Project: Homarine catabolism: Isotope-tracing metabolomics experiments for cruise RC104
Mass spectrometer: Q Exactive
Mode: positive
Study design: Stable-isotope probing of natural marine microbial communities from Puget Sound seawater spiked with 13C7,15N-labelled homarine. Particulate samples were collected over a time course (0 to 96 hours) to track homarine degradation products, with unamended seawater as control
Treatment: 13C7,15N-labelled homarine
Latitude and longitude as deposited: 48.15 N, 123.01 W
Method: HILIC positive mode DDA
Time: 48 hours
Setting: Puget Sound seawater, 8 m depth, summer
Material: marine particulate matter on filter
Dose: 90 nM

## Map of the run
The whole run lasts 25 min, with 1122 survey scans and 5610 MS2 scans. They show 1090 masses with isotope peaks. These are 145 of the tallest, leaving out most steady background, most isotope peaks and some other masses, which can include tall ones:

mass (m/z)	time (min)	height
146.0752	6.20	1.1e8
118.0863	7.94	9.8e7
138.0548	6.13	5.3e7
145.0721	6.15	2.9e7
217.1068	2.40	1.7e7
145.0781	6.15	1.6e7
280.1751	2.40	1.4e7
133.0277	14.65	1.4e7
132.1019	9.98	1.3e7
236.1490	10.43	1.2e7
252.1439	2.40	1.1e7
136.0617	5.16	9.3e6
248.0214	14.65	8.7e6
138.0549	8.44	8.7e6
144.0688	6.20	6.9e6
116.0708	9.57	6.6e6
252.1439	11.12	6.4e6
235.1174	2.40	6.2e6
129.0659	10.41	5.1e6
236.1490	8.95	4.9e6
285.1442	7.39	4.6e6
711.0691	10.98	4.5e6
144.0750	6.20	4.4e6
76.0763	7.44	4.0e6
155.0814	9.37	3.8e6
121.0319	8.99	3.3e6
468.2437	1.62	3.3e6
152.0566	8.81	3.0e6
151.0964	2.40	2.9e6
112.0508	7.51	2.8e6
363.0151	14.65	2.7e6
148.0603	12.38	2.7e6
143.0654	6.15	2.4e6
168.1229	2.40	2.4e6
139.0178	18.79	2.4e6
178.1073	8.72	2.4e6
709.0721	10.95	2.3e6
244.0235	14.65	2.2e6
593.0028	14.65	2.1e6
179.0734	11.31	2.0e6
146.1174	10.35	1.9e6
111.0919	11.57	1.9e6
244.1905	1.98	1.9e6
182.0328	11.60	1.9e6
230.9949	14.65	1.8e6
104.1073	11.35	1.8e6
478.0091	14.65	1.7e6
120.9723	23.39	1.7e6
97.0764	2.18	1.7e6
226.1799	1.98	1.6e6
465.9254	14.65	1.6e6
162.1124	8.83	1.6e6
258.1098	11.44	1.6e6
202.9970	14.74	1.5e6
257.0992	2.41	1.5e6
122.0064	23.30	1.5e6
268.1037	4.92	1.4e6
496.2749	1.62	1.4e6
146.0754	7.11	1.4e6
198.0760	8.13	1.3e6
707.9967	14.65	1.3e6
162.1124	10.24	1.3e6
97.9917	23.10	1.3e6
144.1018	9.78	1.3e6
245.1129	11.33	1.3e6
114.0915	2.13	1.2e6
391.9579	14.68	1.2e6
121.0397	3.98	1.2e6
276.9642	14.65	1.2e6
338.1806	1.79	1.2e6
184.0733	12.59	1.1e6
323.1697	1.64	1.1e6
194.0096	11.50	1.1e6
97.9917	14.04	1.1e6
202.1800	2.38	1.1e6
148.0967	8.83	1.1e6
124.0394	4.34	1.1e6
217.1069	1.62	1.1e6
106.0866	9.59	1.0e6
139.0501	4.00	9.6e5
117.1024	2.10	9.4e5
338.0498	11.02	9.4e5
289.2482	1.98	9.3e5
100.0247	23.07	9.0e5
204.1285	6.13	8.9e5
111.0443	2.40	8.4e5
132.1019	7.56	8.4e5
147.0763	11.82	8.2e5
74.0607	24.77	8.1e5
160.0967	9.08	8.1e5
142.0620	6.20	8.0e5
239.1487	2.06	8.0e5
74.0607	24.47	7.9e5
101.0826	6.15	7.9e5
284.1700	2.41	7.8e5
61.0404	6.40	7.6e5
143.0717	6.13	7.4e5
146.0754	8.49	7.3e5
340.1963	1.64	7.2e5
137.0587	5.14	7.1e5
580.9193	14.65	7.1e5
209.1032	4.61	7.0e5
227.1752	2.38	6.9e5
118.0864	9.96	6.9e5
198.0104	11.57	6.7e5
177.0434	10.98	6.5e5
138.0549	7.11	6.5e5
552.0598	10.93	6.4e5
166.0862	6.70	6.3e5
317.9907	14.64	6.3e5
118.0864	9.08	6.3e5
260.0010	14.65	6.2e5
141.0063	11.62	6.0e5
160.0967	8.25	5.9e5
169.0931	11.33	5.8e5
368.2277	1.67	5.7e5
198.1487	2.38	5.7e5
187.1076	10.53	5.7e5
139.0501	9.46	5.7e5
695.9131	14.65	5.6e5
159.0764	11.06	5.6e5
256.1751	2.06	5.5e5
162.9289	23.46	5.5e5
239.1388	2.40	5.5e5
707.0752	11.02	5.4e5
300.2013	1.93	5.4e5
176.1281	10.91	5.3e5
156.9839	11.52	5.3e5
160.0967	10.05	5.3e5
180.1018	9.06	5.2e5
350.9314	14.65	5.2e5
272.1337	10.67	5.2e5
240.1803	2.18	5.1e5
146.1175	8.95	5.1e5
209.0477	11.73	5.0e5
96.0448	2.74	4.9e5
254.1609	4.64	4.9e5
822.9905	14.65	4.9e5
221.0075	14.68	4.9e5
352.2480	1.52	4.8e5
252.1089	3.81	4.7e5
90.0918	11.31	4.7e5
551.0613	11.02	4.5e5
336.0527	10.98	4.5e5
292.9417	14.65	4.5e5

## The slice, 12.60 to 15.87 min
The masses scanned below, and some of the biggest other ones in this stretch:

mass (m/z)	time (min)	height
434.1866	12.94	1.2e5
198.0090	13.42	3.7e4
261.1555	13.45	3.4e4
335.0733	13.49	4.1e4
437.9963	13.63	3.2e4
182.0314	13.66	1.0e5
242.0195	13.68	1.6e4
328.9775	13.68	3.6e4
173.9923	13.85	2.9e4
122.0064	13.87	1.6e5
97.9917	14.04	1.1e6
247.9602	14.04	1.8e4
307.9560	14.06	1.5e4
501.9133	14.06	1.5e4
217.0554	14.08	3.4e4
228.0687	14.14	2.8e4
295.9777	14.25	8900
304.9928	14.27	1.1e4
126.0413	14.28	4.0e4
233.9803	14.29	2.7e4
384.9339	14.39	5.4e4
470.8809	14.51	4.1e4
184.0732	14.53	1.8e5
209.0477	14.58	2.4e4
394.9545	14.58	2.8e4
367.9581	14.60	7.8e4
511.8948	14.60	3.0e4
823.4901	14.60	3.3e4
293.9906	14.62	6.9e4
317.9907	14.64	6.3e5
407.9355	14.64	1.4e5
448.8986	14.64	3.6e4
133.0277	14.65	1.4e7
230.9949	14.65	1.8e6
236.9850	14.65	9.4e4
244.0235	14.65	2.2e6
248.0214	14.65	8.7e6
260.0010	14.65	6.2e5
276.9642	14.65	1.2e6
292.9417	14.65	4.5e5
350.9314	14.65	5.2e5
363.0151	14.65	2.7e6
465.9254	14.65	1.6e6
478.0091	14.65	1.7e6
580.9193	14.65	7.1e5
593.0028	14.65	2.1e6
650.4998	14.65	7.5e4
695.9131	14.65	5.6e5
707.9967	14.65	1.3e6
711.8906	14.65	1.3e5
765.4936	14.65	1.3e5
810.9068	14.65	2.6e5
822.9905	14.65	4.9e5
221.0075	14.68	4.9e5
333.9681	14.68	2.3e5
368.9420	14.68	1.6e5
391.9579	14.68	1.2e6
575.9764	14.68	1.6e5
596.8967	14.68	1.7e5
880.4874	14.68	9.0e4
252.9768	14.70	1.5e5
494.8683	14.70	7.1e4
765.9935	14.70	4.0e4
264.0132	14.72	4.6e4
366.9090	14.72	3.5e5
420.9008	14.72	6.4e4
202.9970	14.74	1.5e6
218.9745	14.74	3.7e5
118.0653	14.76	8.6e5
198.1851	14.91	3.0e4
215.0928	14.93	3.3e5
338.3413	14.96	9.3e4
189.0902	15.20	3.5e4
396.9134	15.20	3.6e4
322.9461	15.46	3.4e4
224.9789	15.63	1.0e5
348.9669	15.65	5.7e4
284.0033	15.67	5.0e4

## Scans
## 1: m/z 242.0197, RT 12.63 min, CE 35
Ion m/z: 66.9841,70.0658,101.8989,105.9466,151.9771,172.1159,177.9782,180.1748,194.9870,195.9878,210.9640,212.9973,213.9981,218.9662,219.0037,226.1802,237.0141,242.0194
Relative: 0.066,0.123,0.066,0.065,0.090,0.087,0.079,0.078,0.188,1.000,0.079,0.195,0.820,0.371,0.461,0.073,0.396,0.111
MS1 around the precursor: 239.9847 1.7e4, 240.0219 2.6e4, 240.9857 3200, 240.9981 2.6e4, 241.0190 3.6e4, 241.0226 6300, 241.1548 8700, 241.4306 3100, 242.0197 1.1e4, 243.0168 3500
No annotation.

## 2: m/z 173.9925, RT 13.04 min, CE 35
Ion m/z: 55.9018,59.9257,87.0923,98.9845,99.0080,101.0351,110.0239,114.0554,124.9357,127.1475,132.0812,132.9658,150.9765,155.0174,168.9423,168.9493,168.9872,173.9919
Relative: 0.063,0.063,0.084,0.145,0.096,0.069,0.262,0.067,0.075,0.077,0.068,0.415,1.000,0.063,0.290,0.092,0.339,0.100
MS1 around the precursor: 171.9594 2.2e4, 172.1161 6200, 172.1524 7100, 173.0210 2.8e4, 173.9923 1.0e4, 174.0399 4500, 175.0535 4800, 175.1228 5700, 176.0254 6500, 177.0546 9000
Reads as inorganic or metal-containing ion. Confidence 0.80.

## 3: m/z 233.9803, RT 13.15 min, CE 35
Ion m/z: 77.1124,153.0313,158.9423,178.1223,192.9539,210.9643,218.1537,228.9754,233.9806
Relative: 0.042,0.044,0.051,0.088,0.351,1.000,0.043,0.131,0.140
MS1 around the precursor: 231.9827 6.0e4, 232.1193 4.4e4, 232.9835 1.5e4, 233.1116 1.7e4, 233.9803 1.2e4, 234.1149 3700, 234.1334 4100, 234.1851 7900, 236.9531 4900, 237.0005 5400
Reads as inorganic or metal-containing ion. Confidence 0.80. The spectrum may be mixed.

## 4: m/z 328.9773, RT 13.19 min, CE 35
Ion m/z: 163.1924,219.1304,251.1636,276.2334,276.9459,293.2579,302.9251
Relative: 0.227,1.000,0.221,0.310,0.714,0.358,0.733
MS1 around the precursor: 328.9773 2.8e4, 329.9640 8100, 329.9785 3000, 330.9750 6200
Reads as inorganic or metal-containing ion. A better scan would help confirm this. Confidence 0.78.

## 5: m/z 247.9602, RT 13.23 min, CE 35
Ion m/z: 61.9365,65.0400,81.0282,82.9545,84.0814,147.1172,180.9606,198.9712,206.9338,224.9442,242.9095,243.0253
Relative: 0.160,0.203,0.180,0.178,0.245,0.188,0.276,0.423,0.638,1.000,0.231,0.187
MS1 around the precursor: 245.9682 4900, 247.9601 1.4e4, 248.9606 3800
Reads as inorganic or metal-containing ion. Confidence 0.80.

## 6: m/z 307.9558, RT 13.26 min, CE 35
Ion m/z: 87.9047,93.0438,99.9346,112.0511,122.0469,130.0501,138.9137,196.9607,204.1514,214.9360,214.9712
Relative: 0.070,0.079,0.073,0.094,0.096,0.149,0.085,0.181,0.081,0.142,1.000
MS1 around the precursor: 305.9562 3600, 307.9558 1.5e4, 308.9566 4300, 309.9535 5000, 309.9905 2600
Reads as inorganic or metal-containing ion. A better scan would help confirm this. Confidence 0.78.

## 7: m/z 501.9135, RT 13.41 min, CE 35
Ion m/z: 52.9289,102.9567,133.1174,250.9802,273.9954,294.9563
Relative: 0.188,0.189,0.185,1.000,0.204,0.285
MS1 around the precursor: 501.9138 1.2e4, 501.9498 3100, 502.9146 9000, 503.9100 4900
Reads as inorganic or metal-containing ion. Confidence 0.80.

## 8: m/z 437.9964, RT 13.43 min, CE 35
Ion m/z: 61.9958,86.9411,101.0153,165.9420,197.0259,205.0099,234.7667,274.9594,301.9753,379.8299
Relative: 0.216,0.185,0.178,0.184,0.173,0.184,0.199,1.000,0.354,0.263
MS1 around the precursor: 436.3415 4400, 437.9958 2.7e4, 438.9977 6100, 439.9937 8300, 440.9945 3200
Reads as inorganic or metal-containing ion. Confidence 0.65.

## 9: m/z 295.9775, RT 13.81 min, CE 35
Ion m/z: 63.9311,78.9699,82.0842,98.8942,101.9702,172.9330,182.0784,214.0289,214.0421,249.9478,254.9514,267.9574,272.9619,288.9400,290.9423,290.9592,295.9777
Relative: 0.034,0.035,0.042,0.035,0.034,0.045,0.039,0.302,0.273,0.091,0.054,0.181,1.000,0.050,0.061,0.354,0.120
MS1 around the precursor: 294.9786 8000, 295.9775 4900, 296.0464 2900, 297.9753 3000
Reads as inorganic or metal-containing ion. Confidence 0.80.

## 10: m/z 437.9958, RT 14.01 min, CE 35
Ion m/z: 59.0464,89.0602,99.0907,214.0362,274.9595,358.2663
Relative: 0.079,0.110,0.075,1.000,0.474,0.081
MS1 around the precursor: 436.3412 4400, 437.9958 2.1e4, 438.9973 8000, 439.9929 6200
Fragments with one fitting formula: 89.0602 C4H9O2+.

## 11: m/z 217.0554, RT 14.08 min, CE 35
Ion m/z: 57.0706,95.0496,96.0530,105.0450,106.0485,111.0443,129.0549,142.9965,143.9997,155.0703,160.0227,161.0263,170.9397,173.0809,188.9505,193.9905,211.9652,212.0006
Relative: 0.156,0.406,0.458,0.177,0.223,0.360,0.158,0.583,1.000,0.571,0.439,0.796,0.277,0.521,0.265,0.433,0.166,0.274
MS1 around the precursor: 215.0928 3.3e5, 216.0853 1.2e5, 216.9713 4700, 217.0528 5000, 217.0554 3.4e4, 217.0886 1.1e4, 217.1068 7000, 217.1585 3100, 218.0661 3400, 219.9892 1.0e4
Fragments with one fitting formula: 105.0450 C6H5N2+.

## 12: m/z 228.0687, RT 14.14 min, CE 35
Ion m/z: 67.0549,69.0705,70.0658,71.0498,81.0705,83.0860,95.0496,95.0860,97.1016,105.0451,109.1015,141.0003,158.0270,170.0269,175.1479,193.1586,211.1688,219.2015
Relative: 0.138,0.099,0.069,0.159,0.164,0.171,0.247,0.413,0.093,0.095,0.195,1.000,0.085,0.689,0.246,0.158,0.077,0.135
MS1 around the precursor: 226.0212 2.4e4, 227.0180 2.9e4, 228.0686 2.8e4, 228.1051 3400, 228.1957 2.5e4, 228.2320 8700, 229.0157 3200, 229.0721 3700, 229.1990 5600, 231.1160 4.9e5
Best ion formula, uncertain: C10H14NO3S+. This spectrum alone may not be enough to confirm it. Confidence 0.84. The spectrum may be mixed.
Assigned peaks: 67.0549 C5H7+; 69.0705 C5H9+; 70.0658 C4H8N+; 71.0498 C4H7O+; 81.0705 C6H9+; 83.0860 C6H11+; 95.0496 C6H7O+; 95.0860 C7H11+; 97.1016 C7H13+; 109.1015 C8H13+; 141.0003 C6H5O2S+ loss of C4H9NO; 158.0270 C6H8NO2S+ loss of C4H6O; 170.0269 C7H8NO2S+ loss of C3H6O
Chance of each structure for C10H13NO3S [M+H]+: 12% N-(3-oxobutyl)benzenesulfonamide, CC(=O)CCNS(=O)(=O)c1ccccc1; 88% other

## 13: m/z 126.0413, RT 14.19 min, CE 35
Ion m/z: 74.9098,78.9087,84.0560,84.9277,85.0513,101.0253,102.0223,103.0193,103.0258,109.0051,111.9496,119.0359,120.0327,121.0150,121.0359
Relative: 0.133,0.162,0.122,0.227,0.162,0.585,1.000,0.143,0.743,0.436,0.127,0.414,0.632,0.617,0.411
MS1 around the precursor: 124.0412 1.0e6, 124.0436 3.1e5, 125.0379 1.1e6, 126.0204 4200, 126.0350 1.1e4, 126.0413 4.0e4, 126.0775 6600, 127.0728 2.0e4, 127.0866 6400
Unassigned.

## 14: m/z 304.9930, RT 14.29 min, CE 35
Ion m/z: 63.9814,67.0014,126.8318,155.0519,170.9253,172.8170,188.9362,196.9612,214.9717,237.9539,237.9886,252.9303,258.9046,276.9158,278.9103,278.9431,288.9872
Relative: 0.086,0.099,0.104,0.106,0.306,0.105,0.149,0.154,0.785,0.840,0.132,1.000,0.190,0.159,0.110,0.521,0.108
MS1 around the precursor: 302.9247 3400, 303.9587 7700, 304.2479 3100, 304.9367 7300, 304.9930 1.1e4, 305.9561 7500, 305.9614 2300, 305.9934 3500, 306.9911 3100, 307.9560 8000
Reads as inorganic or metal-containing ion. Confidence 0.65.

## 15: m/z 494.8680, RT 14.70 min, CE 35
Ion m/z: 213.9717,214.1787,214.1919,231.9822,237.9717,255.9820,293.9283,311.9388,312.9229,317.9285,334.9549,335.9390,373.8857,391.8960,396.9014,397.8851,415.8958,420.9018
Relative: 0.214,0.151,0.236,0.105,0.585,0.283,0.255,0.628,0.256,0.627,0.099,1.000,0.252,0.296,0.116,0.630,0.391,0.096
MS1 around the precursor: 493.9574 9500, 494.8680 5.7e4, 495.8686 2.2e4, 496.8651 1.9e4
Reads as inorganic or metal-containing ion. Confidence 0.80.

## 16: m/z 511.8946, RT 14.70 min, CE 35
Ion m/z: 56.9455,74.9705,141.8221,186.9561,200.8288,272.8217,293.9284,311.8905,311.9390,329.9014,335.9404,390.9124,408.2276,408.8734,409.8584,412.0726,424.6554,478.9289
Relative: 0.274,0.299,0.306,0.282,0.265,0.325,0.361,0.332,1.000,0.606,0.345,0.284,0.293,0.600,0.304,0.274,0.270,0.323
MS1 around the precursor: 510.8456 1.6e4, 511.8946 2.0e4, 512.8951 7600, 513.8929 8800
Reads as inorganic or metal-containing ion. Confidence 0.65.

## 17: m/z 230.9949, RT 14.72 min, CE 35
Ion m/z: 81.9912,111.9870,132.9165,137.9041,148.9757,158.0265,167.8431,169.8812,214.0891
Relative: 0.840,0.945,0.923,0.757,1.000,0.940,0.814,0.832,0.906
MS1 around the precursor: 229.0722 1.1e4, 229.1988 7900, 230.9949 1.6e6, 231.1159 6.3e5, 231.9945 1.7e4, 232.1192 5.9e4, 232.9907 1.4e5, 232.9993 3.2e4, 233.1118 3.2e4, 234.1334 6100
Reads as inorganic or metal-containing ion. Confidence 0.65.

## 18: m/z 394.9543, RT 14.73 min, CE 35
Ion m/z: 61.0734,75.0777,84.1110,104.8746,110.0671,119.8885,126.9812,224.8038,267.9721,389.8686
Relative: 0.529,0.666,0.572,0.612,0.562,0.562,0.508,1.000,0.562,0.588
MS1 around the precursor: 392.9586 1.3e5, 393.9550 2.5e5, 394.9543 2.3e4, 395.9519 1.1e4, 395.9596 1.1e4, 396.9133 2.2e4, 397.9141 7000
Reads as inorganic or metal-containing ion. Confidence 0.65.

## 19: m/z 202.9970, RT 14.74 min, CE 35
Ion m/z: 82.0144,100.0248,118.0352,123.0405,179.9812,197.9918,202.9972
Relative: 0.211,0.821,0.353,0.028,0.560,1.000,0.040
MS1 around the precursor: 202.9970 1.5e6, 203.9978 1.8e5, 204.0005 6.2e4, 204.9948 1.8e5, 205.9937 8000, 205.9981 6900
Reads as magnesium adduct ion (MgC4H7N2O4S+). Confidence 0.50.

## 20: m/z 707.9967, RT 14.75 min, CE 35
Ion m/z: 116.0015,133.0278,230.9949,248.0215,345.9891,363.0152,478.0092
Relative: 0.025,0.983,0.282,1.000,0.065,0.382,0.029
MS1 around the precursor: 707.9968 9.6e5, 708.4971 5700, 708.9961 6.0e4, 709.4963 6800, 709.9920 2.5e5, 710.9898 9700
No annotation.

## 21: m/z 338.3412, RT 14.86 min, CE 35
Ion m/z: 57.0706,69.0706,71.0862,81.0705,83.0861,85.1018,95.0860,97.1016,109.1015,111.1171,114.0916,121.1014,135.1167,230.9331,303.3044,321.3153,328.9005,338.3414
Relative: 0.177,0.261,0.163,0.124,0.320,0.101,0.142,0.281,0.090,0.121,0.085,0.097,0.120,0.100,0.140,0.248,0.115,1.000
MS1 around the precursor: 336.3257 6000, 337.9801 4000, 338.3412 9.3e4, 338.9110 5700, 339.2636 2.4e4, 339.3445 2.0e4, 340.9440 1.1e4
C22H44NO+; most likely C22H43NO as [M+H]+. No structure assigned. Confidence 0.93. Likely class: Fatty Acyls.
Assigned peaks: 57.0706 C4H9+; 69.0706 C5H9+; 71.0862 C5H11+; 81.0705 C6H9+; 83.0861 C6H11+; 85.1018 C6H13+; 95.0860 C7H11+; 97.1016 C7H13+; 109.1015 C8H13+; 111.1171 C8H15+; 114.0916 C6H12NO+; 121.1014 C9H13+; 135.1167 C10H15+; 321.3153 C22H41O+ loss of NH3; 338.3414 C22H44NO+ (precursor)

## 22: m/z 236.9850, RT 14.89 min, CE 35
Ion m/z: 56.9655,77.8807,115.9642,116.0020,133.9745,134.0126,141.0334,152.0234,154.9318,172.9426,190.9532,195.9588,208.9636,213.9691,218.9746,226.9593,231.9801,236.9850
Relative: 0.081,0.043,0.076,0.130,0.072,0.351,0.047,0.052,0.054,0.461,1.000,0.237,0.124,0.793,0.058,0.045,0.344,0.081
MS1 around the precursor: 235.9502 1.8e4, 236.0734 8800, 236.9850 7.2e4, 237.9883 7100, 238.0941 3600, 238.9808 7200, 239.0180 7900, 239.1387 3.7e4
Reads as inorganic or metal-containing ion. Confidence 0.80.

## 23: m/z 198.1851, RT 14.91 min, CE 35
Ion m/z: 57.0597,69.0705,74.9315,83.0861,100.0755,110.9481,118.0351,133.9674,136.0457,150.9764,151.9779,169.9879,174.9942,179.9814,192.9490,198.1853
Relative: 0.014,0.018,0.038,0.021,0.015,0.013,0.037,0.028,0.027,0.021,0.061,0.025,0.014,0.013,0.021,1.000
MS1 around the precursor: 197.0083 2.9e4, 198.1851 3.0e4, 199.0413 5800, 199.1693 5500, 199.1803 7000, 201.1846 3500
Best ion formula, uncertain: C12H24NO+.

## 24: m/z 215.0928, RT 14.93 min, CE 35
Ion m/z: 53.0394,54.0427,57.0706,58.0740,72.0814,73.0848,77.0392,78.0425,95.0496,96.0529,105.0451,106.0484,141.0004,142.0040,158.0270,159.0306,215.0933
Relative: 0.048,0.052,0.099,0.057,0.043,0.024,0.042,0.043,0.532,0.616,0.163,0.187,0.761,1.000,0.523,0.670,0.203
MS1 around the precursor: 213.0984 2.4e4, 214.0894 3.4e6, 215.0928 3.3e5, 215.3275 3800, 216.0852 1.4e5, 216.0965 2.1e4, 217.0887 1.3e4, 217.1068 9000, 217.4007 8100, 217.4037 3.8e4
Precursor loses C4H8 to 159.0306. Fragments with one fitting formula: 105.0451 C6H5N2+, 95.0496 C6H7O+.

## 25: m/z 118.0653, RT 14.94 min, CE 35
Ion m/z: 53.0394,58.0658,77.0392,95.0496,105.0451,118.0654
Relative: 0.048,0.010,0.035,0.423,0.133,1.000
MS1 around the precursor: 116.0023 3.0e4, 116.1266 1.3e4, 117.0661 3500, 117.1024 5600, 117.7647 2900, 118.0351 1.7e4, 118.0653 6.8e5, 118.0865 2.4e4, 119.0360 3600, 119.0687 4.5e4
Best ion formula, uncertain: C8H8N+.

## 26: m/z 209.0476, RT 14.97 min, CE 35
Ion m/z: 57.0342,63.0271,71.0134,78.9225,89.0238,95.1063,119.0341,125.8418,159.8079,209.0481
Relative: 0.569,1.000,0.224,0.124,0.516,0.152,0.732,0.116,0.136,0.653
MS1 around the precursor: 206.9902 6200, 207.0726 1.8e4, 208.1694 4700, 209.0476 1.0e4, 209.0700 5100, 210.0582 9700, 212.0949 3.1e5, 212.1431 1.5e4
Best ion formula, uncertain: C7H13O5S+. Confidence 0.85.
Assigned peaks: 57.0342 C3H5O+; 63.0271 C2H7S+; 71.0134 C3H3O2+; 89.0238 C3H5O3+; 119.0341 C4H7O4+ loss of C3H6OS; 209.0481 C7H13O5S+ (precursor)
Chance of each structure for C7H13O5S [M]+: 9% C[S+](C)CC(C(=O)O)C(O)C(=O)O (in silico); 7% C[S+](C)CC(O)C(O)C(=O)C(=O)O (in silico); 84% other

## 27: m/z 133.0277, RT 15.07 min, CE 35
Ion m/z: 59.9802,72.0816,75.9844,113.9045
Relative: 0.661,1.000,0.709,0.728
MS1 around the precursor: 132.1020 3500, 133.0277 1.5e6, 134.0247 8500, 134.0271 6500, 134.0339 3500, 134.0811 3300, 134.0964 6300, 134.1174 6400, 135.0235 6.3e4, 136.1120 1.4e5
Reads as inorganic or metal-containing ion. Confidence 0.65.

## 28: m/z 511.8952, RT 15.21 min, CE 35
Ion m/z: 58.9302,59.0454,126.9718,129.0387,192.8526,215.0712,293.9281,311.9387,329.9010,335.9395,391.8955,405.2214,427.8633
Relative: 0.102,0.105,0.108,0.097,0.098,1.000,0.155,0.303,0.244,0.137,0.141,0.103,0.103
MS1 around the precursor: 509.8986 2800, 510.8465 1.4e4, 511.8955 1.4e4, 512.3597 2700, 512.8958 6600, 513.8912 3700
Reads as inorganic or metal-containing ion. Confidence 0.65.

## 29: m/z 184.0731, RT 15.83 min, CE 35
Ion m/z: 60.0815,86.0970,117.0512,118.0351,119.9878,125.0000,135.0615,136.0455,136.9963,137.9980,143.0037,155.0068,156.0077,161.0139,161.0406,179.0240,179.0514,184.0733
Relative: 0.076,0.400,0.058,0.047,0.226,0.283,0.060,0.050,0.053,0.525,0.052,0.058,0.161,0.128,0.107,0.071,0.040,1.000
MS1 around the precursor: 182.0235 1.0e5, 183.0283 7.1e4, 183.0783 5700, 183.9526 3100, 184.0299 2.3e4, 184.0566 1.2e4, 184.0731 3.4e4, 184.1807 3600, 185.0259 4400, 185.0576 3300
Best ion formula, uncertain: C5H15NO4P+. This spectrum alone may not be enough to confirm it. The spectrum may be mixed.

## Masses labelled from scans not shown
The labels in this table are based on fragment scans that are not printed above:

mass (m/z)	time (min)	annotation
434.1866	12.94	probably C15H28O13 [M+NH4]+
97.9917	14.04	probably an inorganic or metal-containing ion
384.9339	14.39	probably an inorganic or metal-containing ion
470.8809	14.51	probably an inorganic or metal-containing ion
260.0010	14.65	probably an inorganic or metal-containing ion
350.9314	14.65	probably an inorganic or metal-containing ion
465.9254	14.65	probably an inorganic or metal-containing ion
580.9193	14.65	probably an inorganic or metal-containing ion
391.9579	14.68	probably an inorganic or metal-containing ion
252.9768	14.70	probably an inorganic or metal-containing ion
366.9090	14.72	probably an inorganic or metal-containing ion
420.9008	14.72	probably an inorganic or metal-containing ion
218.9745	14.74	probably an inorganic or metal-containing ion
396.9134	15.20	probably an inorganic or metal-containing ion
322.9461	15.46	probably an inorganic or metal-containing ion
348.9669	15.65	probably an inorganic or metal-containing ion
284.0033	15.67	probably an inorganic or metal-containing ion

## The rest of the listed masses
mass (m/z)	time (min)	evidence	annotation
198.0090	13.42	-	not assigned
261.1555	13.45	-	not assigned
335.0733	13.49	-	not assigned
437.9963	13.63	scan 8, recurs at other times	probably an inorganic or metal-containing ion (perhaps background, or a peak's tail)
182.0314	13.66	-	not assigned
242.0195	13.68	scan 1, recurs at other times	not assigned (perhaps background, or a peak's tail)
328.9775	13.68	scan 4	probably an inorganic or metal-containing ion
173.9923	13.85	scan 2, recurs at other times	probably an inorganic or metal-containing ion (perhaps background, or a peak's tail)
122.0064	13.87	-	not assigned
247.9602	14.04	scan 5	probably an inorganic or metal-containing ion
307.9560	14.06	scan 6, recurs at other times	probably an inorganic or metal-containing ion (perhaps background, or a peak's tail)
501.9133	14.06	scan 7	probably an inorganic or metal-containing ion
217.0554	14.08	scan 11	not assigned
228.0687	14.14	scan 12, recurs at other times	tentatively C10H14NO3S+ (the spectrum may be mixed) (perhaps background, or a peak's tail)
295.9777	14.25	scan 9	probably an inorganic or metal-containing ion
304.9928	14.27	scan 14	probably an inorganic or metal-containing ion
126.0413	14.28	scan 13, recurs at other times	not assigned (perhaps background, or a peak's tail)
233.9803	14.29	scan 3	probably an inorganic or metal-containing ion
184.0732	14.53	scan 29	tentatively C5H15NO4P+ (the spectrum may be mixed)
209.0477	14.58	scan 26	tentatively C7H13O5S+
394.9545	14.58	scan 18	probably an inorganic or metal-containing ion
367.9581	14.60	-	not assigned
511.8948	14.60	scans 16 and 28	probably an inorganic or metal-containing ion
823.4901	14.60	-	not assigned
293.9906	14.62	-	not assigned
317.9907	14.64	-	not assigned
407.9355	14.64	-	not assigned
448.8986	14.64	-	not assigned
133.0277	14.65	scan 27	probably an inorganic or metal-containing ion
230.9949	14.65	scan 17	probably an inorganic or metal-containing ion
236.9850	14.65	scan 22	probably an inorganic or metal-containing ion
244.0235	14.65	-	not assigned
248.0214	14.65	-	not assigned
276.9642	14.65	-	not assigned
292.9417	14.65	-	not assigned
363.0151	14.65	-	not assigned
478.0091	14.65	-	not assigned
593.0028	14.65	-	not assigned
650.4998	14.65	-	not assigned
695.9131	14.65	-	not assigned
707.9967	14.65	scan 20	not assigned
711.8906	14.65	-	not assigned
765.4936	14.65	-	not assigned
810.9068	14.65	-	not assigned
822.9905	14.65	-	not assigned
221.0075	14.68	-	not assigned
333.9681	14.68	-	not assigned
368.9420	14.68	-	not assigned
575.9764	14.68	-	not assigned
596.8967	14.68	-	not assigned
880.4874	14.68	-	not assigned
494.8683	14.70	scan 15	probably an inorganic or metal-containing ion
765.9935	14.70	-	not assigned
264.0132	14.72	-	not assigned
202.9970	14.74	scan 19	probably a magnesium adduct ion
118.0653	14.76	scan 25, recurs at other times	tentatively C8H8N+ (perhaps background, or a peak's tail)
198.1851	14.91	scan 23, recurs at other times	tentatively C12H24NO+ (perhaps background, or a peak's tail)
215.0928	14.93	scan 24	not assigned
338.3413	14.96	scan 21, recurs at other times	probably C22H43NO [M+H]+ (perhaps background, or a peak's tail)
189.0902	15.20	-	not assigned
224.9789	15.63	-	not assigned